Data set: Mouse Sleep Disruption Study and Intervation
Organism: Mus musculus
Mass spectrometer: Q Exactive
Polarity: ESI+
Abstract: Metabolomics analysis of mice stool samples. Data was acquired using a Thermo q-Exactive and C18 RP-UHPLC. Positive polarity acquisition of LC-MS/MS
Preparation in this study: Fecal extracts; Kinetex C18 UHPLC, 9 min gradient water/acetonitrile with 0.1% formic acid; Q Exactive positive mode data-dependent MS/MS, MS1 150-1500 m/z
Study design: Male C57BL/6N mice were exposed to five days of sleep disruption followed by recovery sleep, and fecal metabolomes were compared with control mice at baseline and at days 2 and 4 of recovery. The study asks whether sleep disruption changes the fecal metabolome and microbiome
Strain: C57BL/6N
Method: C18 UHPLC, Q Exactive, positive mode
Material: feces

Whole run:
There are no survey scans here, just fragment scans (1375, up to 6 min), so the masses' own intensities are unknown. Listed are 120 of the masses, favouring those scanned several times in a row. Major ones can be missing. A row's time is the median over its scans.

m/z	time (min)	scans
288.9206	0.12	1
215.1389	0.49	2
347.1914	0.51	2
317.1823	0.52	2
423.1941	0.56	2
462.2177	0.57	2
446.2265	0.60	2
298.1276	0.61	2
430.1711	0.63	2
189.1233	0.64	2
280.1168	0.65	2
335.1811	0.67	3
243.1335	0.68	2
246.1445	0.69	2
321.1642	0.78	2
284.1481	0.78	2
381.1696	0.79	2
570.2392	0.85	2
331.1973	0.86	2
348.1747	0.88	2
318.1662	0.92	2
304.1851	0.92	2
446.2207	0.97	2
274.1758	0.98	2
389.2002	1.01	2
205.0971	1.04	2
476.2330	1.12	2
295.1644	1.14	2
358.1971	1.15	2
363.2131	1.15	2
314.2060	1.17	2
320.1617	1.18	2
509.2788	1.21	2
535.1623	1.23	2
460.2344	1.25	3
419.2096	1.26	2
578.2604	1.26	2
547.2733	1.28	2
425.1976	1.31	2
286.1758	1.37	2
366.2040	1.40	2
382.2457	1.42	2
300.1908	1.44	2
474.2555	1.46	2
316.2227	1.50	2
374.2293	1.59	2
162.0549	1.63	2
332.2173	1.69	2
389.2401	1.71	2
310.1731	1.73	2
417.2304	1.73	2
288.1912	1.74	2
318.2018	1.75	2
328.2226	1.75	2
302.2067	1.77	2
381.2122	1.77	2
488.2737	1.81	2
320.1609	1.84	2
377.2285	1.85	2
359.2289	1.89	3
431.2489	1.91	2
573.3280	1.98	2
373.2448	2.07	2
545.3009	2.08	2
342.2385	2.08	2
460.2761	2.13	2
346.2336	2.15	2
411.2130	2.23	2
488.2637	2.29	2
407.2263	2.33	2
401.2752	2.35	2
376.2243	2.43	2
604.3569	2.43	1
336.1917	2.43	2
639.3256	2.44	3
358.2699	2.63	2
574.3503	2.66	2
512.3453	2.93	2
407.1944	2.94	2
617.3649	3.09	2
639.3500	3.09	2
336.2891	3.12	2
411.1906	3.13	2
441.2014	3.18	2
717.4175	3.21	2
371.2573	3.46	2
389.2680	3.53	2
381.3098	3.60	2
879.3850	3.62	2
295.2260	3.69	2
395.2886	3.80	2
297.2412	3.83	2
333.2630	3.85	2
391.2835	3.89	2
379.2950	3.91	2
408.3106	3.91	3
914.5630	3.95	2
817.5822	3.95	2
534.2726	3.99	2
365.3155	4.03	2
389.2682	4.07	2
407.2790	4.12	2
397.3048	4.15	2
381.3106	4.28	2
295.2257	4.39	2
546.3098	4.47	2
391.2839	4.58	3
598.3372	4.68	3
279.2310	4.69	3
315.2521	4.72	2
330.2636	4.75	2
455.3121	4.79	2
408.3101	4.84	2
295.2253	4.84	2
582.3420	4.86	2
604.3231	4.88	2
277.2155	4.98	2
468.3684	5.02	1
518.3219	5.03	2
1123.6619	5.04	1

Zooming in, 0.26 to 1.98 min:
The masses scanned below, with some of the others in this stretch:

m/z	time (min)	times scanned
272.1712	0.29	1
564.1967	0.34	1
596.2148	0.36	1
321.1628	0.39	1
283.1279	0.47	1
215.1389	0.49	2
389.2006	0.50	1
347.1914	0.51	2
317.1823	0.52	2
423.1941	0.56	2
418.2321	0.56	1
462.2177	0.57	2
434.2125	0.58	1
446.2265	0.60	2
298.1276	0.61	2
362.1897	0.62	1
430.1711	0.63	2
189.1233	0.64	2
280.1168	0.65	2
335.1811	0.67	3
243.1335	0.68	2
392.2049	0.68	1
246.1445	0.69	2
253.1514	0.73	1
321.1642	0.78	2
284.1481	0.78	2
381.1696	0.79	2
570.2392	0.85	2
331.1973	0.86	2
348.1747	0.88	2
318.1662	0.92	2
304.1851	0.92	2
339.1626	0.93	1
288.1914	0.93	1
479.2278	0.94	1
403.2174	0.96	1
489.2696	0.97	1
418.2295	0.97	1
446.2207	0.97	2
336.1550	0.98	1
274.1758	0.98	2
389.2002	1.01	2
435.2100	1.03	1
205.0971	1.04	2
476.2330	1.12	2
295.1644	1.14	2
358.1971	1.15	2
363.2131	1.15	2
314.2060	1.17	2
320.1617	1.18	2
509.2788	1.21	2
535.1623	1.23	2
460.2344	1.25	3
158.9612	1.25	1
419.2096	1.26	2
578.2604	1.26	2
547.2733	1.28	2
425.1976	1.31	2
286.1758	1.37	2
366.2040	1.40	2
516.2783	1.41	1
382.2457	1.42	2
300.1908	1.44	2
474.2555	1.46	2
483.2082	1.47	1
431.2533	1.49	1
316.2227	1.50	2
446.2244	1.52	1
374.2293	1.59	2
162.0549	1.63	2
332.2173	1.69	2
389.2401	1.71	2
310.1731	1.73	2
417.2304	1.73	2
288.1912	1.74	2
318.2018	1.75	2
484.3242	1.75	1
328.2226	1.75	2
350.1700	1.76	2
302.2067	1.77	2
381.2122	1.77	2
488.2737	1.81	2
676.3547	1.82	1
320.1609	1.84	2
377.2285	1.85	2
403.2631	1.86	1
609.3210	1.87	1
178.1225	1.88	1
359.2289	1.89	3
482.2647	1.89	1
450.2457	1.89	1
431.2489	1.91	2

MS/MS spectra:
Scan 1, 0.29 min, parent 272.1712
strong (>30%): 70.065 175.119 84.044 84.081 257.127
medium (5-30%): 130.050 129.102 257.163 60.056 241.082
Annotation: C11H22N5O3+; most likely C11H21N5O3 as [M+H]+. No structure assigned. Confidence 0.80.

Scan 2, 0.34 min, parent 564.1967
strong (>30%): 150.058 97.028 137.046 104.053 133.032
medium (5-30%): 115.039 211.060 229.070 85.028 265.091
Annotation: Small ions: 115.039 C5H7O3+, 85.028 C4H5O2+.

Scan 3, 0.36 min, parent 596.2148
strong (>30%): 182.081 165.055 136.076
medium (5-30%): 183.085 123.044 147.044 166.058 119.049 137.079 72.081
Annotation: Best ion formula, uncertain: C22H39NNaO16+. Another ion of the same compound would help confirm this. Confidence 0.83.

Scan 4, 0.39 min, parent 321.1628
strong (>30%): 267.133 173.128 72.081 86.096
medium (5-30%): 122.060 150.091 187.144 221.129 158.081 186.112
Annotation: Small ions: 86.096 C5H12N+, 72.081 C4H10N+.

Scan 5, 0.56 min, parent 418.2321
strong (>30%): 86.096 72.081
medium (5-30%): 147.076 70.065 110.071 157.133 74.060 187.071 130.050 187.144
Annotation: Small ions: 147.076 C5H11N2O3+, 86.096 C5H12N+, 74.060 C3H8NO+, 72.081 C4H10N+, 70.065 C4H8N+. Candidate ion formulas, none certain: C22H32N3O5+ 0.15.

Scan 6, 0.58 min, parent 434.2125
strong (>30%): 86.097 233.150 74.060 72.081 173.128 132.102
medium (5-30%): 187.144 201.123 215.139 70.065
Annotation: Small ions: 86.097 C5H12N+, 74.060 C3H8NO+, 72.081 C4H10N+, 70.065 C4H8N+. Candidate ion formulas, none certain: C18H32N3O9+ 0.33.

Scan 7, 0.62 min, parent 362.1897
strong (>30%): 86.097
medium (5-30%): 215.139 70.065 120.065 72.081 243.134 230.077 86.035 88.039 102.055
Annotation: Assigned product ions: 215.139 C10H19N2O3+, 86.097 C5H12N+, 70.065 C4H8N+. C15H28N3O7+; most likely C15H27N3O7 as [M+H]+. No structure assigned. Confidence 0.95.
Candidates for C15H27N3O7 [M+H]+, with the chance of each: Leu-Glu-Thr, CC(C)CC(N)C(=O)NC(CCC(=O)O)C(=O)NC(C(=O)O)C(C)O: 0.09; Ile-Glu-Thr, CCC(C)C(N)C(=O)NC(CCC(=O)O)C(=O)NC(C(=O)O)C(C)O: 0.05; Leu-Thr-Glu, CC(C)CC(N)C(=O)NC(C(=O)NC(CCC(=O)O)C(=O)O)C(C)O: 0.04; something else: 0.82

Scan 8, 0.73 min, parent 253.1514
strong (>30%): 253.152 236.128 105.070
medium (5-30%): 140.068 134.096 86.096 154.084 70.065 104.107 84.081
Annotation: Fragments: 154.084 C6H13NNaO2+, 140.068 C5H11NNaO2+, 134.096 C9H12N+, 105.070 C8H9+, 86.096 C5H12N+, 70.065 C4H8N+. C11H22N2NaO3+; most likely C11H22N2O3 as [M+Na]+. No structure assigned. Confidence 0.92. Class: Carboxylic acids and derivatives.

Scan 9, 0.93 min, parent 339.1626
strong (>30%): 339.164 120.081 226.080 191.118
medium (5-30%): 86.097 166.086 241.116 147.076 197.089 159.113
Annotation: C13H24N4NaO5+; most likely C13H24N4O5 as [M+Na]+. No structure assigned. Confidence 0.78.

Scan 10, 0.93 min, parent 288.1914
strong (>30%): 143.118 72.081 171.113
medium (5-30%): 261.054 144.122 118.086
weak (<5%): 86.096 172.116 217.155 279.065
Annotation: [M+H]+ of C13H25N3O4; a weak lead is Ala-Val-Val, CC(N)C(=O)NC(C(=O)NC(C(=O)O)C(C)C)C(C)C or something close to it. Confidence 0.70. Class: Polypeptides.

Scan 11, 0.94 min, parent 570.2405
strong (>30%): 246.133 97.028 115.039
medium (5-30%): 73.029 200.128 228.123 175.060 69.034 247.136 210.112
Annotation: Neutral losses: C12H20O10 to 246.133. Assigned ions: 246.133 C11H20NO5+, 228.123 C11H18NO4+, 200.128 C10H18NO3+, 115.039 C5H7O3+, 97.028 C5H5O2+, 73.029 C3H5O2+. C23H40NO15+; most likely C23H39NO15 as [M+H]+. No structure assigned. Confidence 0.82.

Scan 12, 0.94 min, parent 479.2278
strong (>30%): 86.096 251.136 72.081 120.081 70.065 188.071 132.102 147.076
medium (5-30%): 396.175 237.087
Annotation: Small ions: 147.076 C5H11N2O3+, 86.096 C5H12N+, 72.081 C4H10N+, 70.065 C4H8N+. Candidate ion formulas, none certain: C26H31N4O5+ 0.08.

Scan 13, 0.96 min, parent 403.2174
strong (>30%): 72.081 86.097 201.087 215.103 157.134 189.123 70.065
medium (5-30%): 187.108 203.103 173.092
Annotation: C17H31N4O7+; most likely C17H30N4O7 as [M+H]+. No structure assigned. Confidence 0.77.

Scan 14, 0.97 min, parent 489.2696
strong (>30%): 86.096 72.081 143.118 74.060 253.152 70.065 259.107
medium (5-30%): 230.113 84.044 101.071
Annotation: Small ions: 143.118 C7H15N2O+, 86.096 C5H12N+, 74.060 C3H8NO+, 72.081 C4H10N+, 70.065 C4H8N+. Candidate ion formulas, none certain: C25H37N4O6+ 0.09.

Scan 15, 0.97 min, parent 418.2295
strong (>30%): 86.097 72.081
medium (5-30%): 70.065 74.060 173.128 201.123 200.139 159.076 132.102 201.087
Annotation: Best ion formula, uncertain: C17H32N5O7+. A better scan would help confirm this. Confidence 0.71.

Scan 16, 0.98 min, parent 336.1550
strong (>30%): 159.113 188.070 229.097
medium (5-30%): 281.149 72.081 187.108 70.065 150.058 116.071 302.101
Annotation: C16H22N3O5+; most likely C16H21N3O5 as [M+H]+. No structure assigned. A better scan would help confirm this. Confidence 0.83.
Candidates for C16H21N3O5 [M+H]+, with the chance of each: Gly-Tyr-Pro, NCC(=O)NC(Cc1ccc(O)cc1)C(=O)N1CCCC1C(=O)O: 0.29; something else: 0.71

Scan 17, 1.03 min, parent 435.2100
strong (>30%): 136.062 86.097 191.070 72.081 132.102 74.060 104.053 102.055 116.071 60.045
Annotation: Fragments: 191.070 C11H11O3+, 132.102 C6H14NO2+, 102.055 C4H8NO2+, 86.097 C5H12N+, 74.060 C3H8NO+, 72.081 C4H10N+. C17H31N4O9+; most likely C17H30N4O9 as [M+H]+. No structure assigned. Confidence 0.95. Class: Polypeptides.

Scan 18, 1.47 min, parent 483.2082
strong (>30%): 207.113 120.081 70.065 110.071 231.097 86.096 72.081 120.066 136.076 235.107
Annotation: Fragment formulas: 207.113 C11H15N2O2+, 70.065 C4H8N+. C21H31N4O9+; most likely C21H30N4O9 as [M+H]+. No structure assigned. Confidence 0.88.
Candidates for C21H30N4O9 [M+H]+, with the chance of each: CC(O)C(NC(=O)C(CCC(=O)O)NC(=O)C(Cc1ccccc1)NC(=O)C(N)CO)C(=O)O (in silico): 0.17; something else: 0.83

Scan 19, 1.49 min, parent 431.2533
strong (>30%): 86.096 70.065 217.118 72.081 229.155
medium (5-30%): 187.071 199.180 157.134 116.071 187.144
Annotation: Small ions: 157.134 C8H17N2O+, 116.071 C5H10NO2+, 86.096 C5H12N+, 72.081 C4H10N+, 70.065 C4H8N+. Candidate ion formulas, none certain: C24H35N2O5+ 0.47.

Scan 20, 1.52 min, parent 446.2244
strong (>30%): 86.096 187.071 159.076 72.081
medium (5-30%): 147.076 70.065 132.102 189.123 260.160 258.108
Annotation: Best ion formula, uncertain: C18H32N5O8+. A better scan would help confirm this. Confidence 0.62.

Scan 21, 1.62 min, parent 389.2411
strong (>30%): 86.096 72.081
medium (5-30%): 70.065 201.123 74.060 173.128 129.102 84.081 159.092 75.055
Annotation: C17H33N4O6+; most likely C17H32N4O6 as [M+H]+. No structure assigned. Confidence 0.92. Class: Polypeptides.

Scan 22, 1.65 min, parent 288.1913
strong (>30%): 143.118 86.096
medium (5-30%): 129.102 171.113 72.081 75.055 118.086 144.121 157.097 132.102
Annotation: Peaks explained: 143.118 C7H15N2O+, 129.102 C6H13N2O+, 86.096 C5H12N+. C13H26N3O4+; most likely C13H25N3O4 as [M+H]+. No structure assigned. Confidence 0.99.
Candidates for C13H25N3O4 [M+H]+, with the chance of each: Gly-Ile-Val, CCC(C)C(NC(=O)CN)C(=O)NC(C(=O)O)C(C)C: 0.23; Gly-Leu-Val, CC(C)CC(NC(=O)CN)C(=O)NC(C(=O)O)C(C)C: 0.07; something else: 0.70

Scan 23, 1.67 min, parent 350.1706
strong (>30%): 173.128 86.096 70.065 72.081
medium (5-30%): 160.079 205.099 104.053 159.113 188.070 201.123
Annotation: Ion formula C17H24N3O5+; adduct and structure open. Another ion of the same compound would help confirm this. Confidence 0.94.

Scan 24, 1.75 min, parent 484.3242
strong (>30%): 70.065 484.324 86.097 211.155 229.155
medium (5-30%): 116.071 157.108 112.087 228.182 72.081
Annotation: C22H42N7O5+; most likely C22H41N7O5 as [M+H]+. No structure assigned. Confidence 0.76.

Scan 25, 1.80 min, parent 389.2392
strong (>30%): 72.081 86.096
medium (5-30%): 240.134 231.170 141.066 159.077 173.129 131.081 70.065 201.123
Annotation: Assigned ions: 86.096 C5H12N+, 72.081 C4H10N+. C17H33N4O6+; most likely C17H32N4O6 as [M+H]+. No structure assigned. Confidence 0.97.

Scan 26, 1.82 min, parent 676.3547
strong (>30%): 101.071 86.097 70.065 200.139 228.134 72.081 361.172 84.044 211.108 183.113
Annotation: Small ions: 101.071 C4H9N2O+, 86.097 C5H12N+, 84.044 C4H6NO+, 72.081 C4H10N+, 70.065 C4H8N+.

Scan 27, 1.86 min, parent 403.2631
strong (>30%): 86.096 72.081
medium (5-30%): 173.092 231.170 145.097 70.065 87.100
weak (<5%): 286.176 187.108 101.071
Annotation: Small ions: 173.092 C7H13N2O3+, 145.097 C6H13N2O2+, 86.096 C5H12N+, 72.081 C4H10N+, 70.065 C4H8N+.

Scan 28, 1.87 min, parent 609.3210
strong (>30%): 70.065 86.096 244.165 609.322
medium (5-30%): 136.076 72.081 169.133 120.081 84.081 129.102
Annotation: Small ions: 86.096 C5H12N+, 84.081 C5H10N+, 72.081 C4H10N+, 70.065 C4H8N+.

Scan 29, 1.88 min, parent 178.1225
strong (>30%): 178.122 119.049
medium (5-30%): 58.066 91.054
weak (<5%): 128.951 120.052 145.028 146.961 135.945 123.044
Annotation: Neutral losses: C3H9N to 119.049. Assigned product ions: 119.049 C8H7O+, 91.054 C7H7+, 58.066 C3H8N+. [M]+ of C11H16NO, probably trimethyl(phenacyl)azanium, C[N+](C)(C)CC(=O)c1ccccc1. Confidence 0.75.
Candidates for C11H16NO [M]+, with the chance of each: trimethyl(phenacyl)azanium, C[N+](C)(C)CC(=O)c1ccccc1: 0.75; something else: 0.25

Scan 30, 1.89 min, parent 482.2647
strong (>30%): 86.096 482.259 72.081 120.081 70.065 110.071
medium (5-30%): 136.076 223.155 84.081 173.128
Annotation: Small ions: 110.071 C5H8N3+, 86.096 C5H12N+, 84.081 C5H10N+, 72.081 C4H10N+, 70.065 C4H8N+. Candidate ion formulas, none certain: C27H36N3O5+ 0.21.

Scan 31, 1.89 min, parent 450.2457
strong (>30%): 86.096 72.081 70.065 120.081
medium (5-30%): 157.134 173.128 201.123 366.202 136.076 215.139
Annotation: Small ions: 157.134 C8H17N2O+, 86.096 C5H12N+, 72.081 C4H10N+, 70.065 C4H8N+.

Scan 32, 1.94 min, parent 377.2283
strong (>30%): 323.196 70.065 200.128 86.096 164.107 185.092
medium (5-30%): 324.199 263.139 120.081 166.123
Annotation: Neutral losses: 3 H2O to 323.196. C17H33N2O7+; most likely C17H32N2O7 as [M+H]+. No structure assigned. Confidence 0.87.

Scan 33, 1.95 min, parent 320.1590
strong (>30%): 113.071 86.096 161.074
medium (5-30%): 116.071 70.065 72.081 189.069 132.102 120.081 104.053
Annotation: Best ion formula, uncertain: C16H22N3O4+. Another ion of the same compound would help confirm this. Confidence 0.64.

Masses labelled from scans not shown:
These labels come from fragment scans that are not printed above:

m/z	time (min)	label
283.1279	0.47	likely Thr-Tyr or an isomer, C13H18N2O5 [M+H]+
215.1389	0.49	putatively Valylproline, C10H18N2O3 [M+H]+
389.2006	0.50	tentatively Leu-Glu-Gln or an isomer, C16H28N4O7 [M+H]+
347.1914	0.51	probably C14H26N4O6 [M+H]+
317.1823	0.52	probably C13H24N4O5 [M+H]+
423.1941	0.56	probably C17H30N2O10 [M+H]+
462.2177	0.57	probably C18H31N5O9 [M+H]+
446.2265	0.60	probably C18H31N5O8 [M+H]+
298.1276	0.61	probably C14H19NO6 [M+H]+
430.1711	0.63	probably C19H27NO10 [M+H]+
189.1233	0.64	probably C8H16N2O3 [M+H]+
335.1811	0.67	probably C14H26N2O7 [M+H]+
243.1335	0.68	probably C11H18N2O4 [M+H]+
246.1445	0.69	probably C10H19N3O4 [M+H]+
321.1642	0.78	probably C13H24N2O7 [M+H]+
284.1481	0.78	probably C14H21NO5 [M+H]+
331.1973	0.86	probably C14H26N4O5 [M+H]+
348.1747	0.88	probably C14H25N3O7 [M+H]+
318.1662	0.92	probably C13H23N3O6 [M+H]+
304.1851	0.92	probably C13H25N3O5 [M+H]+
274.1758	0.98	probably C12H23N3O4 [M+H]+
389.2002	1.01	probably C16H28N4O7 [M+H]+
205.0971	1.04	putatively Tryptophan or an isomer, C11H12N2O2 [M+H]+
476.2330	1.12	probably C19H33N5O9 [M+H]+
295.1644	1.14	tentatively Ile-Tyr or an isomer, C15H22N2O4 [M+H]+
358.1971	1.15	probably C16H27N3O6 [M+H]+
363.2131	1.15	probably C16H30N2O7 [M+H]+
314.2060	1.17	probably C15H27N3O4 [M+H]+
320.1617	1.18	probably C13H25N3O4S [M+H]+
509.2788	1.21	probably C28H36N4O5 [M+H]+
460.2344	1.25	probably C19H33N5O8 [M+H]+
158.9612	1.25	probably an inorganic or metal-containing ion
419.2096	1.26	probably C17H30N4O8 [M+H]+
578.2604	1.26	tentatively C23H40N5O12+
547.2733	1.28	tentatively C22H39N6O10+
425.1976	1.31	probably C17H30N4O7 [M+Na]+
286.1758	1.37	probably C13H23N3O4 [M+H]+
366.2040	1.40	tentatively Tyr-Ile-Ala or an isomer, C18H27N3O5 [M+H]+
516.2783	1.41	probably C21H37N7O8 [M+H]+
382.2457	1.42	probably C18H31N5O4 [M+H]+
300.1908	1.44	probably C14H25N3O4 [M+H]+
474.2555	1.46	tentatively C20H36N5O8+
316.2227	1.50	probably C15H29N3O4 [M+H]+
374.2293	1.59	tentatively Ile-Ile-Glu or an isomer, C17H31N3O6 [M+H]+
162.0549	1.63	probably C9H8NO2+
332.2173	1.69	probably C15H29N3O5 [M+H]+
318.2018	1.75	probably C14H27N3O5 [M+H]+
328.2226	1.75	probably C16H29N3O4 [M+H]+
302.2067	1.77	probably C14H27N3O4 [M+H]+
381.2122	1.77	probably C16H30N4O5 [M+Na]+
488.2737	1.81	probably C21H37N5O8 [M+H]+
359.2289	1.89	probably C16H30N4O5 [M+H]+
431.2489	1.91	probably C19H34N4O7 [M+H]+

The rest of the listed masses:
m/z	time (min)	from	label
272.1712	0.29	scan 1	probably C11H21N5O3 [M+H]+
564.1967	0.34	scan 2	not assigned
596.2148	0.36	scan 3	tentatively C22H39NNaO16+
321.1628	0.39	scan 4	not assigned
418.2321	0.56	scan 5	not assigned
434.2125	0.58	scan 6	not assigned
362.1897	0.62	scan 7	probably C15H27N3O7 [M+H]+
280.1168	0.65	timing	probably [M+H-H2O]+ of the molecule that gives 298.1276 (C14H19NO6)
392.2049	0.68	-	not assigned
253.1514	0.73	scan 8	probably C11H22N2O3 [M+Na]+
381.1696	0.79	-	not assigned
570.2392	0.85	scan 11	probably C23H39NO15 [M+H]+
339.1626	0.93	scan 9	probably C13H24N4O5 [M+Na]+
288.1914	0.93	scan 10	tentatively Ala-Val-Val or an isomer, C13H25N3O4 [M+H]+
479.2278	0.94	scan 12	not assigned
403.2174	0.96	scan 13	probably C17H30N4O7 [M+H]+
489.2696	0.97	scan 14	not assigned
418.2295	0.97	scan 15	tentatively C17H32N5O7+
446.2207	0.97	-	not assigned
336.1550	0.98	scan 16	probably C16H21N3O5 [M+H]+
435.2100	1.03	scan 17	probably C17H30N4O9 [M+H]+
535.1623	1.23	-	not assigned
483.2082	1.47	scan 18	probably C21H30N4O9 [M+H]+
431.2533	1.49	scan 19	not assigned
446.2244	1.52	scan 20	tentatively C18H32N5O8+
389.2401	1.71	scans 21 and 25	probably C17H32N4O6 [M+H]+
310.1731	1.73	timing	probably [M+Na]+ of the molecule that gives 288.1912 (C13H25N3O4)
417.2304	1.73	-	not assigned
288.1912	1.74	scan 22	probably C13H25N3O4 [M+H]+
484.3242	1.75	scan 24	probably C22H41N7O5 [M+H]+
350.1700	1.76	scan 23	probably C17H24N3O5+
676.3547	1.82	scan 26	not assigned
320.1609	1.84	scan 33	tentatively C16H22N3O4+
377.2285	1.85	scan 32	probably C17H32N2O7 [M+H]+
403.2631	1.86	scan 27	not assigned
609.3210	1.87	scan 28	not assigned
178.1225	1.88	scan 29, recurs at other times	likely trimethyl(phenacyl)azanium, C11H16NO [M]+ (perhaps background, or a peak's tail)
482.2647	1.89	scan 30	not assigned
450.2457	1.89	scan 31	not assigned

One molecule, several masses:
- At 0.61 min, 2 masses probably come from one molecule, C14H19NO6: 298.1276 [M+H]+ and 280.1168 [M+H-H2O]+.
- At 1.74 min, 2 masses probably come from one molecule, C13H25N3O4: 288.1912 [M+H]+ and 310.1731 [M+Na]+.